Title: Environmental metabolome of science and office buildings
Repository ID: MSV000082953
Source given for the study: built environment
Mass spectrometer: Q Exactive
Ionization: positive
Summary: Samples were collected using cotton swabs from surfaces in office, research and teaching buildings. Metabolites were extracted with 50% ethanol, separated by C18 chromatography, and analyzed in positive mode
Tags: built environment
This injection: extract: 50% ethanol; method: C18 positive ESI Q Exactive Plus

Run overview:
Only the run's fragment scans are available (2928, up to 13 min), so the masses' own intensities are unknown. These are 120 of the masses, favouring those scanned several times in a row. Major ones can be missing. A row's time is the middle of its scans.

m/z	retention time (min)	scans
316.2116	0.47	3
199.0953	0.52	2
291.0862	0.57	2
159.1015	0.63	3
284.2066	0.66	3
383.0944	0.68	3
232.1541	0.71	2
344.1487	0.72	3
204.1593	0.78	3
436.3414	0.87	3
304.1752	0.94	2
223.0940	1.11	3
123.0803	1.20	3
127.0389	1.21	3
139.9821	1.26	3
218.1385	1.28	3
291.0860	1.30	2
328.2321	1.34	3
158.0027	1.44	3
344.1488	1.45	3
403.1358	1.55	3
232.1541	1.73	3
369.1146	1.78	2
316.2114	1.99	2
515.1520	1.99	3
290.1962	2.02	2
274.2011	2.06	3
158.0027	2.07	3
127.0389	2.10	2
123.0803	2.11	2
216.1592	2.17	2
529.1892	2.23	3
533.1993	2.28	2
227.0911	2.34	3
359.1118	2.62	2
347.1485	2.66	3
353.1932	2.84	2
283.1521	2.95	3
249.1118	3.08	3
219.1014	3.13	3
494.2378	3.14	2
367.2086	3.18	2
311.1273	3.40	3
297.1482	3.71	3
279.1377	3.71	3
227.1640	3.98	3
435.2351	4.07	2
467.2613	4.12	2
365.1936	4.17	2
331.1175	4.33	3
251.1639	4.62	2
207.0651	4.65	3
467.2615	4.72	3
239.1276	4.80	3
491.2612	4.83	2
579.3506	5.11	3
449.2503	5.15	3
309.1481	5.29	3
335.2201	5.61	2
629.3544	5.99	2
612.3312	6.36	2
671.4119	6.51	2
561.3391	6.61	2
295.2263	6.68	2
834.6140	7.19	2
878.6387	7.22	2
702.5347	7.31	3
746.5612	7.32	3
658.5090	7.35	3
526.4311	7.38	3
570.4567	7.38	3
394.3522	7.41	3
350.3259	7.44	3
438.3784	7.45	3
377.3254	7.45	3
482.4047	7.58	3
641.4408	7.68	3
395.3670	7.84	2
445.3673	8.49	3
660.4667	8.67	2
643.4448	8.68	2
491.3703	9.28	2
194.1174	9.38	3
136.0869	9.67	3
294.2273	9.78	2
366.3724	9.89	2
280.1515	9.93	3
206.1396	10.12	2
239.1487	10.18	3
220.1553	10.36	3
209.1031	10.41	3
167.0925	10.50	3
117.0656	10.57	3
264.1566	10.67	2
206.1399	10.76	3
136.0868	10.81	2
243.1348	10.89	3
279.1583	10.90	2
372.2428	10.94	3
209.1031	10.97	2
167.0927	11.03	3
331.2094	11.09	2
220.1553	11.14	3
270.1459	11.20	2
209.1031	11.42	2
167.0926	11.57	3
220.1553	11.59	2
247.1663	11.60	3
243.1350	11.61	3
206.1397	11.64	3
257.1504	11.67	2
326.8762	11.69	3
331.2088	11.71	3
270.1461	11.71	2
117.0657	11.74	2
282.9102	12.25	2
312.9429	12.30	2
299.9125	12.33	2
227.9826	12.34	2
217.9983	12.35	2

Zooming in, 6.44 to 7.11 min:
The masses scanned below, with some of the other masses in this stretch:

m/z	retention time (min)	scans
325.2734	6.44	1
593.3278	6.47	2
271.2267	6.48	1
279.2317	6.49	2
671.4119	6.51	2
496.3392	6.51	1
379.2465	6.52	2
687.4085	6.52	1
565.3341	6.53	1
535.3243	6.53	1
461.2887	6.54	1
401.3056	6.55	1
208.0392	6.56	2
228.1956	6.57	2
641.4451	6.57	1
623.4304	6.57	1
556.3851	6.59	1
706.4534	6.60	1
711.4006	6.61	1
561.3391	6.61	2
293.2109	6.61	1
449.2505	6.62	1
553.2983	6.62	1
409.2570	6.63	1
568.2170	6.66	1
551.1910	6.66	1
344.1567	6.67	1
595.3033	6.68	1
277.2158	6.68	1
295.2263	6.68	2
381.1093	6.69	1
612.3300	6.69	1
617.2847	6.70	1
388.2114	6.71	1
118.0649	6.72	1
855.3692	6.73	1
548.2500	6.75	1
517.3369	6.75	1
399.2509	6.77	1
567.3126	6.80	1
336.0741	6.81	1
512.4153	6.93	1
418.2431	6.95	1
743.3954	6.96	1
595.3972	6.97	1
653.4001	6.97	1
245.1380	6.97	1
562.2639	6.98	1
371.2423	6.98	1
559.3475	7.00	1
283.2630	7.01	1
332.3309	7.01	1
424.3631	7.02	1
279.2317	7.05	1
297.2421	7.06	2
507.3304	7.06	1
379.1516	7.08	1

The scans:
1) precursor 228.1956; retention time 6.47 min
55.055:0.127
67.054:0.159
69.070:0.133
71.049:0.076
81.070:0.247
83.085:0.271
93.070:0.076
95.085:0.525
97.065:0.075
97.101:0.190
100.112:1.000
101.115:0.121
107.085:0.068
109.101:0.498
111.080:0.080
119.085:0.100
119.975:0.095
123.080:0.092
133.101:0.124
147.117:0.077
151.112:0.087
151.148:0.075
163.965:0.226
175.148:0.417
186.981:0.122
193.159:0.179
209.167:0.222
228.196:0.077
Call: Ion formula C13H26NO2+; adduct and structure open. Estimated probability 1.00.
Peak assignments:
m/z 55.055 C4H7+
m/z 67.054 C5H7+
m/z 69.070 C5H9+
m/z 71.049 C4H7O+
m/z 81.070 C6H9+
m/z 83.085 C6H11+
m/z 93.070 C7H9+
m/z 95.085 C7H11+
m/z 97.065 C6H9O+
m/z 97.101 C7H13+
m/z 100.112 C6H14N+
m/z 107.085 C8H11+
m/z 109.101 C8H13+
m/z 111.080 C7H11O+
m/z 119.085 C9H11+
m/z 123.080 C8H11O+
m/z 133.101 C10H13+
m/z 147.117 C11H15+
m/z 151.112 C10H15O+
m/z 151.148 C11H19+ loss of C2H7NO2
m/z 175.148 C13H19+ loss of 2 H2O + NH3
m/z 193.159 C13H21O+ loss of H2O + NH3
m/z 228.196 C13H26NO2+ (precursor)

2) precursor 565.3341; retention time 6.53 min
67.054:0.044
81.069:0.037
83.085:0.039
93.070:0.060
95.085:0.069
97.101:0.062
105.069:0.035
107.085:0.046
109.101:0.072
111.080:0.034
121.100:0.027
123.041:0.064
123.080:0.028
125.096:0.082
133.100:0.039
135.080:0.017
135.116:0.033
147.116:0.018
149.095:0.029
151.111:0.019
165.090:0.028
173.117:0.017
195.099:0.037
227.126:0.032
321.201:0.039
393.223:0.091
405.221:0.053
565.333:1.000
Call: Ion formula probably C29H50NaO9+.
Peak assignments:
m/z 67.054 C5H7+
m/z 81.069 C6H9+
m/z 83.085 C6H11+
m/z 93.070 C7H9+
m/z 95.085 C7H11+
m/z 97.101 C7H13+
m/z 105.069 C8H9+
m/z 107.085 C8H11+
m/z 109.101 C8H13+
m/z 111.080 C7H11O+
m/z 121.100 C9H13+
m/z 123.041 C5H8NaO2+
m/z 123.080 C8H11O+
m/z 125.096 C8H13O+
m/z 135.080 C9H11O+
m/z 135.116 C10H15+
m/z 147.116 C11H15+
m/z 149.095 C10H13O+
m/z 151.111 C10H15O+
m/z 173.117 C9H17O3+
m/z 195.099 C9H16NaO3+
m/z 227.126 C10H20NaO4+
m/z 393.223 C20H34NaO6+
m/z 565.333 C29H50NaO9+ (precursor)

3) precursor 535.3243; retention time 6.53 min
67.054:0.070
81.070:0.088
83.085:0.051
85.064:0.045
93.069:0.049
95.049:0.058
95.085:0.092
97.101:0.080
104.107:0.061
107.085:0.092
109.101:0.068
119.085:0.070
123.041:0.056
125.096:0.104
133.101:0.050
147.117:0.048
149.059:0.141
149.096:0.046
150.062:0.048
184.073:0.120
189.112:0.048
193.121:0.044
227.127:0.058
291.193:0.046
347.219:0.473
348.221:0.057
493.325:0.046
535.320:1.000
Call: Small ions: 149.096 C10H13O+, 147.117 C11H15+, 133.101 C10H13+, 125.096 C8H13O+, 119.085 C9H11+, 109.101 C8H13+, 107.085 C8H11+, 104.107 C5H14NO+, 97.101 C7H13+, 95.085 C7H11+, 95.049 C6H7O+, 93.069 C7H9+, 85.064 C5H9O+, 83.085 C6H11+, 81.070 C6H9+, 67.054 C5H7+.

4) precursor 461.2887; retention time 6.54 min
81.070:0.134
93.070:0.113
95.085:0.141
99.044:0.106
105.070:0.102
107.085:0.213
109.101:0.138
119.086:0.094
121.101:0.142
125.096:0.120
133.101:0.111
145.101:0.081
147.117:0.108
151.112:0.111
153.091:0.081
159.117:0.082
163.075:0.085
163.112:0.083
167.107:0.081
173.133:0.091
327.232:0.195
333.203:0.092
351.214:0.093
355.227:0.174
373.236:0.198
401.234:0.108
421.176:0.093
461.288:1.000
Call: Ion formula C27H41O6+; adduct and structure open. A better scan would help confirm this. Estimated probability 0.91.
Peak assignments:
m/z 81.070 C6H9+
m/z 93.070 C7H9+
m/z 95.085 C7H11+
m/z 99.044 C5H7O2+
m/z 105.070 C8H9+
m/z 107.085 C8H11+
m/z 109.101 C8H13+
m/z 119.086 C9H11+
m/z 121.101 C9H13+
m/z 125.096 C8H13O+
m/z 133.101 C10H13+
m/z 145.101 C11H13+
m/z 147.117 C11H15+
m/z 151.112 C10H15O+
m/z 153.091 C9H13O2+
m/z 159.117 C12H15+
m/z 163.075 C10H11O2+
m/z 163.112 C11H15O+
m/z 167.107 C10H15O2+
m/z 173.133 C13H17+
m/z 327.232 C22H31O2+
m/z 355.227 C23H31O3+
m/z 373.236 C23H33O4+ loss of C4H8O2
m/z 461.288 C27H41O6+ (precursor)

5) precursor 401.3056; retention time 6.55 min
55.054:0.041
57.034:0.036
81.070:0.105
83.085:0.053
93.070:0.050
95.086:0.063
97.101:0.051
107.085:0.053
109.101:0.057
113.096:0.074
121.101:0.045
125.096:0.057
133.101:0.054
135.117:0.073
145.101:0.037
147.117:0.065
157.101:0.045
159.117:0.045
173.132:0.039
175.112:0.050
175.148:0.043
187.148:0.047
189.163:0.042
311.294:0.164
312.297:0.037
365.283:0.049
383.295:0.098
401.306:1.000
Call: Ion formula probably C26H41O3+. Estimated probability 0.88.
Chance of each structure for C26H40O3 [M+H]+:
Inecalcitol, CC(CC#CC(C)(C)O)C1CCC2C(=CC=C3CC(O)CC(O)C3)CCCC21C 0.21
CCC(=O)CCC(C)C1CCC2C3C(=O)C=C4CC(O)CCC4(C)C3CCC12C (in silico) 0.05
CC(=O)C(C)CC(C)C1CCC2C3C(=O)CC4CC(=O)CCC4(C)C3CCC12C 0.05
CC=C1C(=O)C2C(CCC3(C)C(C(C)CCC=O)CCC23)C2(C)CCC(O)CC12 0.04
something else 0.65
Peak assignments:
m/z 55.054 C4H7+
m/z 57.034 C3H5O+
m/z 81.070 C6H9+
m/z 83.085 C6H11+
m/z 93.070 C7H9+
m/z 95.086 C7H11+
m/z 97.101 C7H13+
m/z 107.085 C8H11+
m/z 109.101 C8H13+
m/z 113.096 C7H13O+
m/z 121.101 C9H13+
m/z 125.096 C8H13O+
m/z 133.101 C10H13+
m/z 135.117 C10H15+
m/z 145.101 C11H13+
m/z 147.117 C11H15+
m/z 157.101 C12H13+
m/z 159.117 C12H15+
m/z 173.132 C13H17+
m/z 175.112 C12H15O+
m/z 175.148 C13H19+
m/z 187.148 C14H19+
m/z 189.163 C14H21+
m/z 365.283 C26H37O+ loss of 2 H2O
m/z 383.295 C26H39O2+ loss of H2O
m/z 401.306 C26H41O3+ (precursor)

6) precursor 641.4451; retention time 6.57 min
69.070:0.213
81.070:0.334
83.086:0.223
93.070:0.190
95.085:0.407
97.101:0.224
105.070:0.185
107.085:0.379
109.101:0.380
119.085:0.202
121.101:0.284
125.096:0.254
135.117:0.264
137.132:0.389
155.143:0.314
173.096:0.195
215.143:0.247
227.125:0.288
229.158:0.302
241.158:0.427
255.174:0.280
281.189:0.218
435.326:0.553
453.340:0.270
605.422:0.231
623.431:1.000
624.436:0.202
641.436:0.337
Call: Small ions: 155.143 C10H19O+, 137.132 C10H17+, 135.117 C10H15+, 125.096 C8H13O+, 121.101 C9H13+, 119.085 C9H11+, 109.101 C8H13+, 107.085 C8H11+, 105.070 C8H9+, 97.101 C7H13+, 95.085 C7H11+, 93.070 C7H9+, 83.086 C6H11+, 81.070 C6H9+, 69.070 C5H9+.

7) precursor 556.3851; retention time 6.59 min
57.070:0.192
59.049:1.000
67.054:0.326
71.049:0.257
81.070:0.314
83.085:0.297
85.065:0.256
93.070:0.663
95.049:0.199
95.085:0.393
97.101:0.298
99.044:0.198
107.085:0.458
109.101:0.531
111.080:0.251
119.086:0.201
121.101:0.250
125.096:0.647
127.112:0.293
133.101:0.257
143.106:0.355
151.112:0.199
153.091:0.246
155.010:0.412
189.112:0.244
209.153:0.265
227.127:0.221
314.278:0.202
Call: Small ions: 151.112 C10H15O+, 143.106 C8H15O2+, 133.101 C10H13+, 127.112 C8H15O+, 125.096 C8H13O+, 121.101 C9H13+, 119.086 C9H11+, 111.080 C7H11O+, 109.101 C8H13+, 107.085 C8H11+, 99.044 C5H7O2+, 97.101 C7H13+, 95.085 C7H11+, 95.049 C6H7O+, 93.070 C7H9+, 85.065 C5H9O+, 83.085 C6H11+, 81.070 C6H9+, 71.049 C4H7O+, 67.054 C5H7+, 59.049 C3H7O+, 57.070 C4H9+. Ranked ion formulas (unconfirmed): C30H54NO8+ 0.40.

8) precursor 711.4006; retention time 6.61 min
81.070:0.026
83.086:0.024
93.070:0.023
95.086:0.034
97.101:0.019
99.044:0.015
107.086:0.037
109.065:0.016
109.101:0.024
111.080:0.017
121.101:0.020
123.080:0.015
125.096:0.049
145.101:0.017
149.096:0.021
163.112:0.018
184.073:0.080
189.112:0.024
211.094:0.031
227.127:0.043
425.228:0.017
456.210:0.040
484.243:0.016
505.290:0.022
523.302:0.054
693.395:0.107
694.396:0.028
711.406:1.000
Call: Small ions: 163.112 C11H15O+, 149.096 C10H13O+, 145.101 C11H13+, 125.096 C8H13O+, 123.080 C8H11O+, 121.101 C9H13+, 111.080 C7H11O+, 109.101 C8H13+, 109.065 C7H9O+, 107.086 C8H11+, 99.044 C5H7O2+, 97.101 C7H13+, 95.086 C7H11+, 93.070 C7H9+, 83.086 C6H11+, 81.070 C6H9+.

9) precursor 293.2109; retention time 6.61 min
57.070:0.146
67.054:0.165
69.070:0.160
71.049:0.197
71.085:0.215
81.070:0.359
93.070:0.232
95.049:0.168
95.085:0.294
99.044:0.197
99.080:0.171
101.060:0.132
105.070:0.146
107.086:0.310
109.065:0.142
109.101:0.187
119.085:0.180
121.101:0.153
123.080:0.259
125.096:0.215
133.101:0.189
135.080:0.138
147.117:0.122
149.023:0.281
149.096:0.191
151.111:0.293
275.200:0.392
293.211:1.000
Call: Ion formula C18H29O3+; adduct and structure open. Estimated probability 1.00.
Peak assignments:
m/z 57.070 C4H9+
m/z 67.054 C5H7+
m/z 69.070 C5H9+
m/z 71.049 C4H7O+
m/z 71.085 C5H11+
m/z 81.070 C6H9+
m/z 93.070 C7H9+
m/z 95.049 C6H7O+
m/z 95.085 C7H11+
m/z 99.044 C5H7O2+
m/z 99.080 C6H11O+
m/z 101.060 C5H9O2+
m/z 105.070 C8H9+
m/z 107.086 C8H11+
m/z 109.065 C7H9O+
m/z 109.101 C8H13+
m/z 119.085 C9H11+
m/z 121.101 C9H13+
m/z 123.080 C8H11O+
m/z 125.096 C8H13O+
m/z 133.101 C10H13+
m/z 135.080 C9H11O+
m/z 147.117 C11H15+
m/z 149.096 C10H13O+
m/z 151.111 C10H15O+
m/z 275.200 C18H27O2+ loss of H2O
m/z 293.211 C18H29O3+ (precursor)

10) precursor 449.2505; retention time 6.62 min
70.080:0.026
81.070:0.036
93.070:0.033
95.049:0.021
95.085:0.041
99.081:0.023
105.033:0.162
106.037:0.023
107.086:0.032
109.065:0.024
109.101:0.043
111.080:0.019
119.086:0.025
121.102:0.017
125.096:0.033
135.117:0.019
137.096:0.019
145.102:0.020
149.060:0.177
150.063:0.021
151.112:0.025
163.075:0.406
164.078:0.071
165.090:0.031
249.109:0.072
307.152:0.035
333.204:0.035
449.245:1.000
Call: Small ions: 151.112 C10H15O+, 125.096 C8H13O+, 119.086 C9H11+, 109.101 C8H13+, 109.065 C7H9O+, 107.086 C8H11+, 99.081 C6H11O+, 95.085 C7H11+, 95.049 C6H7O+, 93.070 C7H9+, 81.070 C6H9+. Ranked ion formulas (unconfirmed): C23H38NaO7+ 0.23.

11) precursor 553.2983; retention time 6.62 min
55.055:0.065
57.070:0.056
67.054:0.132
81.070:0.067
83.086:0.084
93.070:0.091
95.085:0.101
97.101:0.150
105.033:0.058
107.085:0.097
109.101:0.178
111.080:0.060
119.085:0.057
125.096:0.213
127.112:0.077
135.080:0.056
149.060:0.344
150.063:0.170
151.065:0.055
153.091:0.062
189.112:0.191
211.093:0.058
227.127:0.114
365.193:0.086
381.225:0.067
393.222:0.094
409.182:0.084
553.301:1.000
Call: Small ions: 135.080 C9H11O+, 127.112 C8H15O+, 125.096 C8H13O+, 119.085 C9H11+, 111.080 C7H11O+, 109.101 C8H13+, 107.085 C8H11+, 97.101 C7H13+, 95.085 C7H11+, 93.070 C7H9+, 83.086 C6H11+, 81.070 C6H9+, 67.054 C5H7+, 57.070 C4H9+, 55.055 C4H7+.

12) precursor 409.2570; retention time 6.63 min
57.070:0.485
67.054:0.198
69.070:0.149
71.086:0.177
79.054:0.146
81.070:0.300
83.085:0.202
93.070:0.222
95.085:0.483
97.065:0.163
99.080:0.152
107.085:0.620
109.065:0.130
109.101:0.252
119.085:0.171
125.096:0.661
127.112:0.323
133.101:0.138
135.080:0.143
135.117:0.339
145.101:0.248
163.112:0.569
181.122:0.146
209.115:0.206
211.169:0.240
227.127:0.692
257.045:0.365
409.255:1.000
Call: Ion formula probably C21H38NaO6+. This ion alone may not settle the call. Estimated probability 0.55.
Peak assignments:
m/z 57.070 C4H9+
m/z 67.054 C5H7+
m/z 69.070 C5H9+
m/z 71.086 C5H11+
m/z 79.054 C6H7+
m/z 81.070 C6H9+
m/z 83.085 C6H11+
m/z 93.070 C7H9+
m/z 95.085 C7H11+
m/z 97.065 C6H9O+
m/z 99.080 C6H11O+
m/z 107.085 C8H11+
m/z 109.065 C7H9O+
m/z 109.101 C8H13+
m/z 119.085 C9H11+
m/z 125.096 C8H13O+
m/z 127.112 C8H15O+
m/z 133.101 C10H13+
m/z 135.080 C9H11O+
m/z 135.117 C10H15+
m/z 145.101 C11H13+
m/z 163.112 C11H15O+
m/z 181.122 C11H17O2+
m/z 209.115 C10H18NaO3+
m/z 211.169 C13H23O2+
m/z 227.127 C12H19O4+
m/z 409.255 C21H38NaO6+ (precursor)

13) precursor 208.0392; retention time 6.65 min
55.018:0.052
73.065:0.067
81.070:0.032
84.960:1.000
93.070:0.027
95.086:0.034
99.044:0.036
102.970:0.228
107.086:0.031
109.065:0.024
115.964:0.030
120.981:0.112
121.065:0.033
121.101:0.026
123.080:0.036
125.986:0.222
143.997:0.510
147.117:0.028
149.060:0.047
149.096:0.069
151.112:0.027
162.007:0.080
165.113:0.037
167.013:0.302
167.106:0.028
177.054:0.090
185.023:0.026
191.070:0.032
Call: Probably not a sample metabolite as such: calcium adduct ion, CaC7H10N3O2+. Estimated probability 0.63.

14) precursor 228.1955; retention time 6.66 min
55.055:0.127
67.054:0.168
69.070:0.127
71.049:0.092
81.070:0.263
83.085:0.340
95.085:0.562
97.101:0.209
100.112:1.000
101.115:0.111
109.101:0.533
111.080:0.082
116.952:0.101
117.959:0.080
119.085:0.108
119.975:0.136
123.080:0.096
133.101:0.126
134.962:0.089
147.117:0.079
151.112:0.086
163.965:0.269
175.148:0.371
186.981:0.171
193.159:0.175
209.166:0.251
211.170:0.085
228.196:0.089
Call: Ion formula C13H26NO2+; adduct and structure open. Estimated probability 1.00.
Peak assignments:
m/z 55.055 C4H7+
m/z 67.054 C5H7+
m/z 69.070 C5H9+
m/z 71.049 C4H7O+
m/z 81.070 C6H9+
m/z 83.085 C6H11+
m/z 95.085 C7H11+
m/z 97.101 C7H13+
m/z 100.112 C6H14N+
m/z 109.101 C8H13+
m/z 111.080 C7H11O+
m/z 119.085 C9H11+
m/z 123.080 C8H11O+
m/z 133.101 C10H13+
m/z 147.117 C11H15+
m/z 151.112 C10H15O+
m/z 175.148 C13H19+ loss of 2 H2O + NH3
m/z 193.159 C13H21O+ loss of H2O + NH3
m/z 211.170 C13H23O2+ loss of NH3
m/z 228.196 C13H26NO2+ (precursor)

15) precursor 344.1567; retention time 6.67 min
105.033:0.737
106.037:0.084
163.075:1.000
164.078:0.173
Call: Tentatively Di(propylene glycol) dibenzoate, CC(COCC(C)OC(=O)c1ccccc1)OC(=O)c1ccccc1 (C20H22O5, [M+H]+). The selected precursor is its M+1 isotope peak. Estimated probability 0.56.

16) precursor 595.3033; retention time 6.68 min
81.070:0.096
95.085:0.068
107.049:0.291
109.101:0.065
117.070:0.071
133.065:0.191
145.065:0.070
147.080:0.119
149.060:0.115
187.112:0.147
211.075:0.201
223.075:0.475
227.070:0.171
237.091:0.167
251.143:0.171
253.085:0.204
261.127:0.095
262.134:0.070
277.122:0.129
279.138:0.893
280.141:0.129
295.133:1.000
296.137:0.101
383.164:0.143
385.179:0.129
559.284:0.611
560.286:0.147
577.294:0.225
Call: Precursor loses H2O to 577.294, 2 H2O to 559.284. Ranked ion formulas (unconfirmed): C38H43O6+ 0.63; C30H47N2O8S+ 0.27. Under C38H43O6+: assigned product ions: 577.294 C38H41O5+, 559.284 C38H39O4+, 385.179 C26H25O3+, 383.164 C26H23O3+, 295.133 C19H19O3+, 279.138 C19H19O2+, 277.122 C19H17O2+, 261.127 C19H17O+, 253.085 C16H13O3+, 251.143 C18H19O+, 237.091 C16H13O2+, 227.070 C14H11O3+, 223.075 C15H11O2+, 211.075 C14H11O2+, 187.112 C13H15O+, 149.060 C9H9O2+, 147.080 C10H11O+, 145.065 C10H9O+, 133.065 C9H9O+, 117.070 C9H9+, 109.101 C8H13+, 107.049 C7H7O+, 95.085 C7H11+, 81.070 C6H9+.

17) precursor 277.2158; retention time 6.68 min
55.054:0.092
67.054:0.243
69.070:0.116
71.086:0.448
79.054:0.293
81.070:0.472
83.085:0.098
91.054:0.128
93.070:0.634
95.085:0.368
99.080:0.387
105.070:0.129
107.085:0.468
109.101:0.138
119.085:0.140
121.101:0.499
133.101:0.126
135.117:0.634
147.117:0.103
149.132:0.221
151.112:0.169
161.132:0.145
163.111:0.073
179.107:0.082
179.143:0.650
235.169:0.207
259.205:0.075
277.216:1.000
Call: Ion formula C18H29O2+; adduct and structure open. Estimated probability 1.00.
Peak assignments:
m/z 55.054 C4H7+
m/z 67.054 C5H7+
m/z 69.070 C5H9+
m/z 71.086 C5H11+
m/z 79.054 C6H7+
m/z 81.070 C6H9+
m/z 83.085 C6H11+
m/z 91.054 C7H7+
m/z 93.070 C7H9+
m/z 95.085 C7H11+
m/z 99.080 C6H11O+
m/z 105.070 C8H9+
m/z 107.085 C8H11+
m/z 109.101 C8H13+
m/z 119.085 C9H11+
m/z 121.101 C9H13+
m/z 133.101 C10H13+
m/z 135.117 C10H15+
m/z 147.117 C11H15+
m/z 149.132 C11H17+
m/z 151.112 C10H15O+
m/z 161.132 C12H17+
m/z 163.111 C11H15O+
m/z 179.107 C11H15O2+ loss of C7H14
m/z 179.143 C12H19O+ loss of C6H10O
m/z 235.169 C15H23O2+ loss of C3H6
m/z 259.205 C18H27O+ loss of H2O
m/z 277.216 C18H29O2+ (precursor)

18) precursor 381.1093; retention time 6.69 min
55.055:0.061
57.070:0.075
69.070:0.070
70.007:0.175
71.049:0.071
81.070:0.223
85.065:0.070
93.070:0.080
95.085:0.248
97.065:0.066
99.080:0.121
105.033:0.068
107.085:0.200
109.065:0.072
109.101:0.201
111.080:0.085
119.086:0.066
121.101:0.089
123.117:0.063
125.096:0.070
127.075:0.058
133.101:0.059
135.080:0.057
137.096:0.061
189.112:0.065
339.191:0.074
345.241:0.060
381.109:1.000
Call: Small ions: 137.096 C9H13O+, 135.080 C9H11O+, 133.101 C10H13+, 127.075 C7H11O2+, 125.096 C8H13O+, 123.117 C9H15+, 121.101 C9H13+, 119.086 C9H11+, 111.080 C7H11O+, 109.101 C8H13+, 109.065 C7H9O+, 107.085 C8H11+, 99.080 C6H11O+, 97.065 C6H9O+, 95.085 C7H11+, 93.070 C7H9+, 85.065 C5H9O+, 81.070 C6H9+, 71.049 C4H7O+, 69.070 C5H9+, 57.070 C4H9+, 55.055 C4H7+. Ranked ion formulas (unconfirmed): C23H18NaO4+ 0.11. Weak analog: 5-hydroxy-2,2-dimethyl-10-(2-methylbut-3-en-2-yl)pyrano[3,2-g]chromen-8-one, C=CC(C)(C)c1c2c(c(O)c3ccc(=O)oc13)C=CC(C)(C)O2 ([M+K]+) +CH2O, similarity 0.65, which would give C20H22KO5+.

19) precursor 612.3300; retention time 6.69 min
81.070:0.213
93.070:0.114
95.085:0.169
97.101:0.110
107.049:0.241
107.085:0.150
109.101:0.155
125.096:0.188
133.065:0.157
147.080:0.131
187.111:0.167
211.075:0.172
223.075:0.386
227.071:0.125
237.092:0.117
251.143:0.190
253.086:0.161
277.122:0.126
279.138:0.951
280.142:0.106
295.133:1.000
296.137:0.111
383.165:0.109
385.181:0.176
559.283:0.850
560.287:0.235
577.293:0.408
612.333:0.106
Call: Precursor loses H2O + NH3 to 577.293. Small ions: 125.096 C8H13O+, 109.101 C8H13+, 107.085 C8H11+, 107.049 C7H7O+, 97.101 C7H13+, 95.085 C7H11+, 93.070 C7H9+, 81.070 C6H9+.

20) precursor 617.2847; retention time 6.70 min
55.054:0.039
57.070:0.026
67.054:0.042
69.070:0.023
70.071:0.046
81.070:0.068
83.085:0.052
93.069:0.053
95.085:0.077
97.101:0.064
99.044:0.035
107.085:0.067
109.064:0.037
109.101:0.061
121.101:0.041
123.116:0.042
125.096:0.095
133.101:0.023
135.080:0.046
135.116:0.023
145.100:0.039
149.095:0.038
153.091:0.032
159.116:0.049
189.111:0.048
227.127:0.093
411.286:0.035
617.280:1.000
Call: Small ions: 135.116 C10H15+, 133.101 C10H13+, 125.096 C8H13O+, 121.101 C9H13+, 109.101 C8H13+, 109.064 C7H9O+, 107.085 C8H11+, 99.044 C5H7O2+, 97.101 C7H13+, 95.085 C7H11+, 93.069 C7H9+, 83.085 C6H11+, 81.070 C6H9+, 69.070 C5H9+, 67.054 C5H7+, 57.070 C4H9+, 55.054 C4H7+.

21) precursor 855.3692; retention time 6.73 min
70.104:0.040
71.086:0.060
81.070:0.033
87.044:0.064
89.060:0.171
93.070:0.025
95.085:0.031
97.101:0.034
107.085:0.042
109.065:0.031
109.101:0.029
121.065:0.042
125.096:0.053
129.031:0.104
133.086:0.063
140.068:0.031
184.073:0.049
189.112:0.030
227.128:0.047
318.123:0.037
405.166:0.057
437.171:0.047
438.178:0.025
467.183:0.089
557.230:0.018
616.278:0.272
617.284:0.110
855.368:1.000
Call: Small ions: 133.086 C6H13O3+, 125.096 C8H13O+, 121.065 C8H9O+, 109.101 C8H13+, 109.065 C7H9O+, 107.085 C8H11+, 97.101 C7H13+, 95.085 C7H11+, 93.070 C7H9+, 89.060 C4H9O2+, 87.044 C4H7O2+, 81.070 C6H9+, 71.086 C5H11+.

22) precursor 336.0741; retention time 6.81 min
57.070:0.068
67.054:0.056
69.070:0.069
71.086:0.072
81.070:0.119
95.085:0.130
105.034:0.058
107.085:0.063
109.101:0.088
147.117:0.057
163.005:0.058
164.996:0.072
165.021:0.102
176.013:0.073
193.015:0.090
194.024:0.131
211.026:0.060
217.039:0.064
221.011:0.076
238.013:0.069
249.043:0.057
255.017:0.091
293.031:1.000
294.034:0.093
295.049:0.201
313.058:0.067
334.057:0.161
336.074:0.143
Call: Small ions: 109.101 C8H13+, 107.085 C8H11+, 95.085 C7H11+, 81.070 C6H9+, 71.086 C5H11+, 69.070 C5H9+, 67.054 C5H7+, 57.070 C4H9+. Ranked ion formulas (unconfirmed): C15H15ClN3O4+ 0.18.

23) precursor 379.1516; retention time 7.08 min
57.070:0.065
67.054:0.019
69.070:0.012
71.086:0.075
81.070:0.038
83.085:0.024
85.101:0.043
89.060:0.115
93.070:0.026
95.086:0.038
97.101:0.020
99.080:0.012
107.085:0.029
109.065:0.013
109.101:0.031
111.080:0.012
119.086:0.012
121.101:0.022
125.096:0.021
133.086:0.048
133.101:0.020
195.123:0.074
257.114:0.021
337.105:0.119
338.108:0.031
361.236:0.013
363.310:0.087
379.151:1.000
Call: Ion formula probably C21H24NaO5+. Estimated probability 0.59.
Peak assignments:
m/z 57.070 C4H9+
m/z 67.054 C5H7+
m/z 69.070 C5H9+
m/z 71.086 C5H11+
m/z 81.070 C6H9+
m/z 83.085 C6H11+
m/z 85.101 C6H13+
m/z 93.070 C7H9+
m/z 95.086 C7H11+
m/z 97.101 C7H13+
m/z 99.080 C6H11O+
m/z 107.085 C8H11+
m/z 109.065 C7H9O+
m/z 109.101 C8H13+
m/z 111.080 C7H11O+
m/z 119.086 C9H11+
m/z 121.101 C9H13+
m/z 125.096 C8H13O+
m/z 133.101 C10H13+
m/z 257.114 C14H18NaO3+
m/z 337.105 C18H18NaO5+ loss of C3H6
m/z 379.151 C21H24NaO5+ (precursor)

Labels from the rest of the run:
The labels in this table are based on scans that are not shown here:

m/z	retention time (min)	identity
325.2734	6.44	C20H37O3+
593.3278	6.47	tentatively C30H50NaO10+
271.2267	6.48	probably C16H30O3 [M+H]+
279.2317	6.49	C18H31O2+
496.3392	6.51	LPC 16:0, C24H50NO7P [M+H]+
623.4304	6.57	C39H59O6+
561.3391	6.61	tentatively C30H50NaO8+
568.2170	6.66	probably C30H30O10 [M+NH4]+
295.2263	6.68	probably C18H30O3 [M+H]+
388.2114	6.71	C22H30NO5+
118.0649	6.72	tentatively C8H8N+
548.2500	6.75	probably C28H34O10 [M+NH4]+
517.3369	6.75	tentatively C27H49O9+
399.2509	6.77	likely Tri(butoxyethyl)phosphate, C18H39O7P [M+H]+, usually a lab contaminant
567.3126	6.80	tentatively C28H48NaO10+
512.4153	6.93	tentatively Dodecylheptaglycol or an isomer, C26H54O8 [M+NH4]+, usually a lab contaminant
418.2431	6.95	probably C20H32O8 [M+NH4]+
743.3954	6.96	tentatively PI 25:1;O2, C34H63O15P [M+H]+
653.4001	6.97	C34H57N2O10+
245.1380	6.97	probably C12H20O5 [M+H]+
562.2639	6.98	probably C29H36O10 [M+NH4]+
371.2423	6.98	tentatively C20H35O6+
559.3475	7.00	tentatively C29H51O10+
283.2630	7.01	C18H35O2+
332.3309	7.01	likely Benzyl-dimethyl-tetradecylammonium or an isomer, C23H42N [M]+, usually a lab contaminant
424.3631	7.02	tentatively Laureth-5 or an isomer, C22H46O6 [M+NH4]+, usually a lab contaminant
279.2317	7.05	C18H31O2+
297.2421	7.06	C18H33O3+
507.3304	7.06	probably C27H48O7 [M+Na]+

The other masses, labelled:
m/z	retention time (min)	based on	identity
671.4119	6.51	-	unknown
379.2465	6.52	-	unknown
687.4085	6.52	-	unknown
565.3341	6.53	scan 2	tentatively C29H50NaO9+
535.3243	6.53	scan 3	unknown
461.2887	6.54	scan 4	probably C27H41O6+
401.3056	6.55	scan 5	tentatively C26H41O3+
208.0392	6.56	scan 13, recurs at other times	probably a calcium adduct ion (perhaps background, or a peak's tail)
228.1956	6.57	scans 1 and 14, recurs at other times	C13H26NO2+ (perhaps background, or a peak's tail)
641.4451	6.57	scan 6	unknown
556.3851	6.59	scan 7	unknown
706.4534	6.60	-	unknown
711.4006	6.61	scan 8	unknown
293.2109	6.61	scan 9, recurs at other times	C18H29O3+ (perhaps background, or a peak's tail)
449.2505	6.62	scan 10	unknown
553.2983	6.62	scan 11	unknown
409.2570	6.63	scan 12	tentatively C21H38NaO6+
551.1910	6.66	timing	probably [M+H]+ of the molecule that gives 568.2170 (C30H30O10)
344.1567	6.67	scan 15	perhaps an isotope peak of C20H23O5+
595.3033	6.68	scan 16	unknown
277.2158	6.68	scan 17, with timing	probably [M+H-H2O]+ of the molecule that gives 295.2263 (C18H30O3)
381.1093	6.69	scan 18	unknown
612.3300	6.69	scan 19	unknown
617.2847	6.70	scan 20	unknown
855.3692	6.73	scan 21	unknown
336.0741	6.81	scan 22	unknown
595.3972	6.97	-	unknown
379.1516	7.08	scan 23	tentatively C21H24NaO5+

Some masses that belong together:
- At 6.66 min, 2 masses probably come from one molecule, C30H30O10: 568.2170 [M+NH4]+ and 551.1910 [M+H]+.
- At 6.68 min, 2 masses probably come from one molecule, C18H30O3: 295.2263 [M+H]+ and 277.2158 [M+H-H2O]+.